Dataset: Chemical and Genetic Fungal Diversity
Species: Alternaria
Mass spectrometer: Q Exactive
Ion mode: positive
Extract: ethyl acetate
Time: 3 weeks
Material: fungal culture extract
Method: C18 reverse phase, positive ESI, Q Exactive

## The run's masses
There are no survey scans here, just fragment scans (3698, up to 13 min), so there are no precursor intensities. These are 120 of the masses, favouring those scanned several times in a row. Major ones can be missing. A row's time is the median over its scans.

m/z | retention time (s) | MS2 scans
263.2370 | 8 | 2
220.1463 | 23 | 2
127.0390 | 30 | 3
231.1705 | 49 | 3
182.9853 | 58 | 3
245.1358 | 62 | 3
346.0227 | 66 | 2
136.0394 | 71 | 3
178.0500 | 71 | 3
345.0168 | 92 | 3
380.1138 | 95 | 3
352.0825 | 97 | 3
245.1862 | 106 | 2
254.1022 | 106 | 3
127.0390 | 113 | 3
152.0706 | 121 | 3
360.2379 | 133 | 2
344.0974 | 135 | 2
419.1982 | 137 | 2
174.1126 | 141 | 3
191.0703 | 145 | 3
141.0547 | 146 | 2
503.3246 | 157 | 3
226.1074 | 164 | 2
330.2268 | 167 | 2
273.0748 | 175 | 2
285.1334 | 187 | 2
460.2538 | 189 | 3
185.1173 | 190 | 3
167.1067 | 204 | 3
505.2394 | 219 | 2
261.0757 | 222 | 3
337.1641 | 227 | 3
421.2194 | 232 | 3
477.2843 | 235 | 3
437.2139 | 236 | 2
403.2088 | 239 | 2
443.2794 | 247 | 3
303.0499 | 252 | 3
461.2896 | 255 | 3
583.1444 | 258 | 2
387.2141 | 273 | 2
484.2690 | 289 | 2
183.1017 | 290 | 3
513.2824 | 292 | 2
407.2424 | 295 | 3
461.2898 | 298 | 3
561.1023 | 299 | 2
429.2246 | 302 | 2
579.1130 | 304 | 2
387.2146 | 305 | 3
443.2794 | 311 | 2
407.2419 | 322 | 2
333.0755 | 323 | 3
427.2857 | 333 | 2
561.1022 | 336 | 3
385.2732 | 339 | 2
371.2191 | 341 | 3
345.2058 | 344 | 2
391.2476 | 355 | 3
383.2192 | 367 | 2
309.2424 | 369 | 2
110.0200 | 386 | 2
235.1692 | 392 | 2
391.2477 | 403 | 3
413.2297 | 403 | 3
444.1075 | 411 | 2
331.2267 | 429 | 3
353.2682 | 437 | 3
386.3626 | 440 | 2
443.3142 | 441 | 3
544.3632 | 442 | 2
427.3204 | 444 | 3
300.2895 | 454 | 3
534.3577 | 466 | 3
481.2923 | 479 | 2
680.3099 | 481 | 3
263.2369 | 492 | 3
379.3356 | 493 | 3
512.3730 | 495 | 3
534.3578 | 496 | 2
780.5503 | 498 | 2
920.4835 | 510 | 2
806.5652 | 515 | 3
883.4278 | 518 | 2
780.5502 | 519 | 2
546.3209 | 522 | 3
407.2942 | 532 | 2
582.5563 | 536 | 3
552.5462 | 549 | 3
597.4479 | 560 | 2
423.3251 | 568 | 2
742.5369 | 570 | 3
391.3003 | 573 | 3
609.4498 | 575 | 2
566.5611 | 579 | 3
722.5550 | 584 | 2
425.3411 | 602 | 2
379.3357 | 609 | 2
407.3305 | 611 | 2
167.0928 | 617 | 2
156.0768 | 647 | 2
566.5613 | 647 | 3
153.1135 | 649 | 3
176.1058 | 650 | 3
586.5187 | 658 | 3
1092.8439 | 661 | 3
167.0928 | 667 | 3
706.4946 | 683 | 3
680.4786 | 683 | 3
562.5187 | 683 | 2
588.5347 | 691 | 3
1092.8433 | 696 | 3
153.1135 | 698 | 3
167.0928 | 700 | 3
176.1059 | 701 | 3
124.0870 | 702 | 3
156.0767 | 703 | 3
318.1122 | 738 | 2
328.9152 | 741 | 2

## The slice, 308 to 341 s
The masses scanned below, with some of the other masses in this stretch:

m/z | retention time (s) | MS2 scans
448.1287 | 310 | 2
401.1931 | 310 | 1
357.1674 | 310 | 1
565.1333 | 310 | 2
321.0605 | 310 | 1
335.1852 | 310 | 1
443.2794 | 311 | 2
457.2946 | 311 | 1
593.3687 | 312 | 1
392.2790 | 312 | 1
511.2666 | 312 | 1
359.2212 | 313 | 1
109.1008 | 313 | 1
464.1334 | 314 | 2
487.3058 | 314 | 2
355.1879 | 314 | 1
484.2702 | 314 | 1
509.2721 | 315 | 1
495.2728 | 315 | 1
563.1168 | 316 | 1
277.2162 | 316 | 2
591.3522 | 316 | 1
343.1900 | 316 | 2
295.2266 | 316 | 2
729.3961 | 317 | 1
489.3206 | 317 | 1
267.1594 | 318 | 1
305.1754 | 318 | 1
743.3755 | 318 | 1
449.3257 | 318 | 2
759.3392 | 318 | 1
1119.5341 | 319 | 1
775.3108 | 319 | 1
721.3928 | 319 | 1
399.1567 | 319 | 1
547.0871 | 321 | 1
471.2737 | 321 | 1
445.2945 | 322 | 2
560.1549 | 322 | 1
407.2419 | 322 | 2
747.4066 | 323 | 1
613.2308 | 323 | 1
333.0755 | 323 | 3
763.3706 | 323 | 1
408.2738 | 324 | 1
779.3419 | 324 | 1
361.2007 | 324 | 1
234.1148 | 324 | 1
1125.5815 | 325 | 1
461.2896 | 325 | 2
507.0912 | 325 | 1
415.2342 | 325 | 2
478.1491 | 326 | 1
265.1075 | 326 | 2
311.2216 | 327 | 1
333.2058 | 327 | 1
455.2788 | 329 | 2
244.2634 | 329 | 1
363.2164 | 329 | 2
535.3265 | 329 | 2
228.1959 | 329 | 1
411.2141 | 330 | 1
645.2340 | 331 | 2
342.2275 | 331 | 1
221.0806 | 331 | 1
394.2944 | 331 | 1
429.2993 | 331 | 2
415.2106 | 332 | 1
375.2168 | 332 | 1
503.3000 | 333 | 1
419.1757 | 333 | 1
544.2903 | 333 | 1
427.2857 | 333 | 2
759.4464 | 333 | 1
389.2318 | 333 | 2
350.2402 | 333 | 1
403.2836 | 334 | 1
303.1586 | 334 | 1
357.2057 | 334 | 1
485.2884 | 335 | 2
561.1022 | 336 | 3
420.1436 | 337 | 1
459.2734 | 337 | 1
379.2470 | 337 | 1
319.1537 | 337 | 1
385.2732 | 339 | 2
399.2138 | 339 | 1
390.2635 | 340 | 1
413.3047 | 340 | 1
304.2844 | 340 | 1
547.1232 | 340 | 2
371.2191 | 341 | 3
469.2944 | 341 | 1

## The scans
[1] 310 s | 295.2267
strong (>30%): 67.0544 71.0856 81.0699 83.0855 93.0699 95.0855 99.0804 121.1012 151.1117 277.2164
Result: Mass differences fit H2O to 277.2164. A weak lead: FA 18:3;O, C18H30O3, [M+H]+.

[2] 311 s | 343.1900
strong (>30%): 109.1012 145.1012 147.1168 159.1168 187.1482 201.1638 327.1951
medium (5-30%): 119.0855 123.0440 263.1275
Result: Ion formula C21H27O4+; adduct and structure open.

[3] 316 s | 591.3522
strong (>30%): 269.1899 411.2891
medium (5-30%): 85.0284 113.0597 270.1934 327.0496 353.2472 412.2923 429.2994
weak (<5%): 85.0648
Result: C33H51O9+; most likely C33H50O9 as [M+H]+. No structure assigned. Likely class: Steroids and steroid derivatives.

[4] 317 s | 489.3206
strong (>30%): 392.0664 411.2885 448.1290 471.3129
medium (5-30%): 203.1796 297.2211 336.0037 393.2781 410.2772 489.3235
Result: Best ion formula, uncertain: C29H45O6+. Much of the strong signal is not assigned to this ion.

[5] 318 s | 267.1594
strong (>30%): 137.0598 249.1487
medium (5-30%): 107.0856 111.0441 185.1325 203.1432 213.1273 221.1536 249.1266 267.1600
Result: Ion formula C15H23O4+; adduct and structure open.

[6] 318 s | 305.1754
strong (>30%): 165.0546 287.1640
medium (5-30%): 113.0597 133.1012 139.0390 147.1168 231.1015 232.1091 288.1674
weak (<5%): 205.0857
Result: C18H25O4+; most likely C18H24O4 as [M+H]+. No structure assigned.
Ranked candidates for C18H24O4 [M+H]+:
  solanapyrone E, COc1cc(C2C(C)C=CC3CCCCC32)oc(=O)c1CO: 0.06
  prosolanapyrone II, CC=CC=CCCCCC=Cc1cc(OC)c(CO)c(=O)o1: 0.06
  not listed: 0.88

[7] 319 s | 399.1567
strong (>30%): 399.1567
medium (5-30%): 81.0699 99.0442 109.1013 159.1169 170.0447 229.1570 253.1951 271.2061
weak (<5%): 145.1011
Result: Best ion formula, uncertain: C21H28KO5+.

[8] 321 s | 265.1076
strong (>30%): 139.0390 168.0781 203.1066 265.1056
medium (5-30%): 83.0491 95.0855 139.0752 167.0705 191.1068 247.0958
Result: [M+H]+ of C14H16O5; a weak lead is COc1cc(C(C)C2OC(=O)C=C2C)oc(=O)c1C or something close to it.
Ranked candidates for C14H16O5 [M+H]+:
  COc1cc(C(C)C2OC(=O)C=C2C)oc(=O)c1C: 0.31
  not listed: 0.69

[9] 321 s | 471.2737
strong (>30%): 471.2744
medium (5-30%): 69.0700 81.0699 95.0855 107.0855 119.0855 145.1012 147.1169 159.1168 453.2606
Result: Ion formula C28H39O6+; adduct and structure open.

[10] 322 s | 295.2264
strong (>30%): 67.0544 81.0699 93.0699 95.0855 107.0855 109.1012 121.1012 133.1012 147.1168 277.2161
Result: Ion formula C18H31O3+; adduct and structure open.

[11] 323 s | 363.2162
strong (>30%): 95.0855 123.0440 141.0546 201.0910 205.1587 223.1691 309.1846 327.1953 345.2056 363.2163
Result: Ion formula C21H31O5+; adduct and structure open. Likely class: Prenol lipids.

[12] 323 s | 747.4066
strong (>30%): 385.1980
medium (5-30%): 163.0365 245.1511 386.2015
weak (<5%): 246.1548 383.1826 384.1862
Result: Ion formula C42H60NaO10+; adduct and structure open. Likely class: Naphthopyrans.

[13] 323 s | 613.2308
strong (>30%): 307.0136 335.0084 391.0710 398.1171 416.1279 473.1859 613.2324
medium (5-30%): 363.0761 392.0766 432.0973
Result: Tentative formulas, best first: C36H34N2NaO6+, score 0.09.

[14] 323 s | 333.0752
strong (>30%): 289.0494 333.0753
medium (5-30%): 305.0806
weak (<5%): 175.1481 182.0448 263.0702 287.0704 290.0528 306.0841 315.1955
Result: Ion formula C20H13O5+; adduct and structure open.
Ranked candidates for C20H12O5 [M+H]+:
  1,4,9-trihydroxy-1,2-dihydroperylene-3,10-dione, O=c1ccc2c3c(c4ccc(O)c5c(=O)ccc2c45)C(O)CC(O)=c13: 0.16
  not listed: 0.84

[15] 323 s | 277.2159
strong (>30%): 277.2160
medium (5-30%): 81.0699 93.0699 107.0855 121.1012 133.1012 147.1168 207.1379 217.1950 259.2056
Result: This mass peaks at the same time as that of scan 1, and together they fit one molecule, C18H30O3, as [M+H]+ there and [M+H-H2O]+ here. So this ion is probably C18H29O2+.

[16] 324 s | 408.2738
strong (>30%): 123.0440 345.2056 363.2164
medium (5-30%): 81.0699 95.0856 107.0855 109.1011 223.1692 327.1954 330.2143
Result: C23H38NO5+; most likely C23H34O5 as [M+NH4]+. No structure assigned. Likely class: Prenol lipids.

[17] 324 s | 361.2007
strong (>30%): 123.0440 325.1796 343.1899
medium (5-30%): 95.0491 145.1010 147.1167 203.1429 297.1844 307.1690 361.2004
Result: Ion formula C21H29O5+; adduct and structure open. Likely class: Prenol lipids.

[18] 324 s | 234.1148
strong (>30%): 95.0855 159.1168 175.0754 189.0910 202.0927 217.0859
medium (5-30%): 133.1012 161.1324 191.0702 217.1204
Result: Fragments with one fitting formula: 95.0855 C7H11+.

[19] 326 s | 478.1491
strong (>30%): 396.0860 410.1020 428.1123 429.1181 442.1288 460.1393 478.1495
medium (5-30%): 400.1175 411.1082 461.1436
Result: C26H24NO8+; most likely C26H23NO8 as [M+H]+. No structure assigned.

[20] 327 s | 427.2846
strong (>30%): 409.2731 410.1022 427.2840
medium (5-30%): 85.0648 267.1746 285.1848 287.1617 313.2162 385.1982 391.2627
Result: Mass differences fit H2O to 409.2731, 2 H2O to 391.2627. Ion formula C27H39O4+; adduct and structure open.

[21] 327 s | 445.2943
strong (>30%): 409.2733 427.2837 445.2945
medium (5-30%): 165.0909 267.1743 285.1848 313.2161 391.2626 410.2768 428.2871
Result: Ion formula C27H41O5+; adduct and structure open.

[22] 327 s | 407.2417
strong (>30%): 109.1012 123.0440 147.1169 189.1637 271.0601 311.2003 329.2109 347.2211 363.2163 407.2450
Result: C23H35O6+; most likely C23H34O6 as [M+H]+. No structure assigned.

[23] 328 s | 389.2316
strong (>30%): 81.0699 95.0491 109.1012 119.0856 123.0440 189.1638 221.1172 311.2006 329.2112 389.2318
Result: Ion formula C23H33O5+; adduct and structure open. Likely class: Prenol lipids.

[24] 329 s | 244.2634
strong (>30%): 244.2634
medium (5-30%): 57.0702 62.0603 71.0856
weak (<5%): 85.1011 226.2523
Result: C15H34NO+; most likely C15H33NO as [M+H]+. No structure assigned.
Ranked candidates for C15H33NO [M+H]+:
  2-(tridecan-2-ylamino)ethanol, CCCCCCCCCCCC(C)NCCO: 0.16
  not listed: 0.84

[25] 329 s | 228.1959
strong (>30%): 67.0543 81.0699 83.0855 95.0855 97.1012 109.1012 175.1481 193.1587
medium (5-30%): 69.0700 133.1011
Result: Ion formula C13H26NO2+; adduct and structure open. Likely class: Fatty Acyls.

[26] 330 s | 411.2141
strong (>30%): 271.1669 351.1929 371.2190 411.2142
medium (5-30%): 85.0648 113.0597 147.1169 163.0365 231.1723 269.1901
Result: C23H32NaO5+; most likely C23H32O5 as [M+Na]+. No structure assigned.

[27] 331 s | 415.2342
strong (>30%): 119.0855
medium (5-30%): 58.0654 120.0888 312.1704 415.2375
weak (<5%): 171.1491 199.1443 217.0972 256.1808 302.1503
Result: [M+H]+ of C22H30N4O4; a weak lead is Tentoxin, CC(C)CC1NC(=O)C(C)N(C)C(=O)CNC(=O)C(=Cc2ccccc2)N(C)C1=O or something close to it.

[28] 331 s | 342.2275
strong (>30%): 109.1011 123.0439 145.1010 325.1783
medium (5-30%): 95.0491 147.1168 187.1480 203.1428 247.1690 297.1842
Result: C18H32NO5+; most likely C18H28O5 as [M+NH4]+. No structure assigned.

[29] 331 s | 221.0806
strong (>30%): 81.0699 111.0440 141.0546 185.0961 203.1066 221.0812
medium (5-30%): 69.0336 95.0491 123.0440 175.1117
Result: Ion formula C12H13O4+; adduct and structure open.

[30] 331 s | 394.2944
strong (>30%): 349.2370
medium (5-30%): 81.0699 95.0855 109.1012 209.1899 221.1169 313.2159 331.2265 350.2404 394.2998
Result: Best ion formula, uncertain: C23H40NO4+.

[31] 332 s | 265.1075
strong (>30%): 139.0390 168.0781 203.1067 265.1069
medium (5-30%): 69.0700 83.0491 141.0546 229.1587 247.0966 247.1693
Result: Mass differences fit H2O to 247.0966. [M+H]+ of C14H16O5; a weak lead is COc1cc(C(C)C2OC(=O)C=C2C)oc(=O)c1C or something close to it.
Ranked candidates for C14H16O5 [M+H]+:
  COc1cc(C(C)C2OC(=O)C=C2C)oc(=O)c1C: 0.31
  not listed: 0.69

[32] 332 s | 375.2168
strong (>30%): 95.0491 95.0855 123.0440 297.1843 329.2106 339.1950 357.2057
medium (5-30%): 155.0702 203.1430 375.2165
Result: Ion formula C22H31O5+; adduct and structure open. Likely class: Prenol lipids.

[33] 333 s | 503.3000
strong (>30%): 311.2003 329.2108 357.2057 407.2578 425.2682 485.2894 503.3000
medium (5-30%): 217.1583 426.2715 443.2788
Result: Ion formula C29H43O7+; adduct and structure open.

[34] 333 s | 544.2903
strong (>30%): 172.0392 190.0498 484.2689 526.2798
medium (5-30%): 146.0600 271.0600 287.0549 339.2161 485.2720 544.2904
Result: Ion formula C30H42NO8+; adduct and structure open.

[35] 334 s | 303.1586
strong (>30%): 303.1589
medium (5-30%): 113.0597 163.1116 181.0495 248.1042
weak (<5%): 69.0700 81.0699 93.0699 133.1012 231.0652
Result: Ion formula C18H23O4+; adduct and structure open.

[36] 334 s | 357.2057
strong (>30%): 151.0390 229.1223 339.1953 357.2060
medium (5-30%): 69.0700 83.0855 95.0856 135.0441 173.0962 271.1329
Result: Ion formula C22H29O4+; adduct and structure open.

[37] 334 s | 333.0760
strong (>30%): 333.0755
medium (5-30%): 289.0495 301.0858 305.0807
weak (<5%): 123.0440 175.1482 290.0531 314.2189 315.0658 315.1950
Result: Mass differences fit H2O to 315.0658, CO to 305.0807. C20H13O5+; most likely C20H12O5 as [M+H]+. No structure assigned.

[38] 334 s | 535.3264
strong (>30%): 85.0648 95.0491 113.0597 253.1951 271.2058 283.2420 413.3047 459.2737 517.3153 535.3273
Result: Ion formula C30H47O8+; adduct and structure open. Likely class: Steroids and steroid derivatives.

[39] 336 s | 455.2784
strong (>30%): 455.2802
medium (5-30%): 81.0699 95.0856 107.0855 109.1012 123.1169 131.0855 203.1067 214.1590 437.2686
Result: Ion formula C28H39O5+; adduct and structure open.

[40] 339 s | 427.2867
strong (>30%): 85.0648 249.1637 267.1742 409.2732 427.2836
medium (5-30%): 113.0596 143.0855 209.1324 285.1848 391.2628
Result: Fragments with one fitting formula: 143.0855 C11H11+, 113.0596 C6H9O2+, 85.0648 C5H9O+.

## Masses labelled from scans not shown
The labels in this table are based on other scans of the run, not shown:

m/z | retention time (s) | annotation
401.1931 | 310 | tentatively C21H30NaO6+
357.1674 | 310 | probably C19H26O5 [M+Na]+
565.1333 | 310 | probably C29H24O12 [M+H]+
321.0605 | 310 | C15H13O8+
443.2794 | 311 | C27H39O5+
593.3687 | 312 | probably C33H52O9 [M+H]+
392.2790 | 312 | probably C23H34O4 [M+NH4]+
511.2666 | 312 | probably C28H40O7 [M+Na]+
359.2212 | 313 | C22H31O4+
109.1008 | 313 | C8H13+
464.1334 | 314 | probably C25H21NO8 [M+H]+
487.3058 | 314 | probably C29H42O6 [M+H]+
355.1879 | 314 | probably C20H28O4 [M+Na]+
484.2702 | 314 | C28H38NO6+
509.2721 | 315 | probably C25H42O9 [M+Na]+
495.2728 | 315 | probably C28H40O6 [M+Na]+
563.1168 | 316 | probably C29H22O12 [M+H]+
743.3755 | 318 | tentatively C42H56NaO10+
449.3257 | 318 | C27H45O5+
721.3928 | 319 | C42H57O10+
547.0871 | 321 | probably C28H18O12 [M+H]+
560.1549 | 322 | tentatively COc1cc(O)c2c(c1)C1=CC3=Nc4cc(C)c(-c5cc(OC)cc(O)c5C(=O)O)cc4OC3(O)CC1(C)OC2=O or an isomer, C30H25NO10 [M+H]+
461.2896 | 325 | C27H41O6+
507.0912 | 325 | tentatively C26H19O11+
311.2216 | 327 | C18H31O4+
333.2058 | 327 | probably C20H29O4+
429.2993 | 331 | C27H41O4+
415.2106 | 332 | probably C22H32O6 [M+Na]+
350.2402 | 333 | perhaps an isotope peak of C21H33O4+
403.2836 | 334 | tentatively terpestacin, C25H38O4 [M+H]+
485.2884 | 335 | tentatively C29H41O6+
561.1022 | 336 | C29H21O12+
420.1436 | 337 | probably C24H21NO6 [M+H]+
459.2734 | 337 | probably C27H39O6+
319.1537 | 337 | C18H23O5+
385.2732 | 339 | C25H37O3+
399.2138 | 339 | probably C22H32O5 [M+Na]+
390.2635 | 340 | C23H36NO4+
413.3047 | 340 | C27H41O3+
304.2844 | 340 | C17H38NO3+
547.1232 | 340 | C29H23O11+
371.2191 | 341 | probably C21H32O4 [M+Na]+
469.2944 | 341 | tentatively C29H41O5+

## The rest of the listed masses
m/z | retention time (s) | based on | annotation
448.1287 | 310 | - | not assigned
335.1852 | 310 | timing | probably [M+H]+ of the molecule that gives 357.1674 (C19H26O5)
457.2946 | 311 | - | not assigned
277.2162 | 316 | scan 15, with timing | probably [M+H-H2O]+ of the molecule that gives 295.2266 (tentatively FA 18:3;O)
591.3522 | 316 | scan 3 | probably C33H50O9 [M+H]+
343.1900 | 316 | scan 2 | C21H27O4+
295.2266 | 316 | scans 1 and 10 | tentatively FA 18:3;O, C18H30O3 [M+H]+
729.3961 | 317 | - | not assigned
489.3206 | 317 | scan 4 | tentatively C29H45O6+ (the spectrum may be mixed)
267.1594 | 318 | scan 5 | C15H23O4+
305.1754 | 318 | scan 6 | probably C18H24O4 [M+H]+
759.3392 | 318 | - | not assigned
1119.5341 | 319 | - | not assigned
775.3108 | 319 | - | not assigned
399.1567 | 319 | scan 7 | tentatively C21H28KO5+
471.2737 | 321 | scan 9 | C28H39O6+
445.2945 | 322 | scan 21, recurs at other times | C27H41O5+ (perhaps background, or a peak's tail)
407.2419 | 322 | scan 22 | probably C23H34O6 [M+H]+
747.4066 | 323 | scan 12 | C42H60NaO10+
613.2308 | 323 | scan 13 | not assigned
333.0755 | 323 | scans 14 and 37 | probably C20H12O5 [M+H]+
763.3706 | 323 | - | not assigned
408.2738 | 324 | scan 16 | probably C23H34O5 [M+NH4]+
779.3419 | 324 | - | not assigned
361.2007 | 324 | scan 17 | C21H29O5+
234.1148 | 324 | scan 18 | not assigned
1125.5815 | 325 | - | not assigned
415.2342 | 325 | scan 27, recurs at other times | tentatively Tentoxin or an isomer, C22H30N4O4 [M+H]+ (perhaps background, or a peak's tail)
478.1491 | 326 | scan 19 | probably C26H23NO8 [M+H]+
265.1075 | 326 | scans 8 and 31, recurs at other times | tentatively COc1cc(C(C)C2OC(=O)C=C2C)oc(=O)c1C or an isomer, C14H16O5 [M+H]+ (perhaps background, or a peak's tail)
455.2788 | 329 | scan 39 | C28H39O5+
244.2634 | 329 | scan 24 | probably C15H33NO [M+H]+
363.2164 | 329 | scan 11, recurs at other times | C21H31O5+ (perhaps background, or a peak's tail)
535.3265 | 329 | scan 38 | C30H47O8+
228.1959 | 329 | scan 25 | C13H26NO2+
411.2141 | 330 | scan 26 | probably C23H32O5 [M+Na]+
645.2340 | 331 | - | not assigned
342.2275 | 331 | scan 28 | probably C18H28O5 [M+NH4]+
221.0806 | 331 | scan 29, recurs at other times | C12H13O4+ (perhaps background, or a peak's tail)
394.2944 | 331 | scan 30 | tentatively C23H40NO4+
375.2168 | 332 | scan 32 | C22H31O5+
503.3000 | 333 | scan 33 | C29H43O7+
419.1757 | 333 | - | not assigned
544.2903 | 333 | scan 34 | C30H42NO8+
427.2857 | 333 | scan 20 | probably C27H39O4+
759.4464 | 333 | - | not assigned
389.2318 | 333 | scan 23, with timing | probably [M+H]+ of the molecule that gives 411.2141 (C23H32O5)
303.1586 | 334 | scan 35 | C18H23O4+
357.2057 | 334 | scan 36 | C22H29O4+
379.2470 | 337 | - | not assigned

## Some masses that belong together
- At 310 s, 2 masses probably come from one molecule, C19H26O5: 357.1674 [M+Na]+ and 335.1852 [M+H]+.
- At 316 s, 2 masses probably come from one molecule, tentatively FA 18:3;O (C18H30O3): 295.2266 [M+H]+ and 277.2162 [M+H-H2O]+.
- At 330 s, 2 masses probably come from one molecule, C23H32O5: 411.2141 [M+Na]+ and 389.2318 [M+H]+.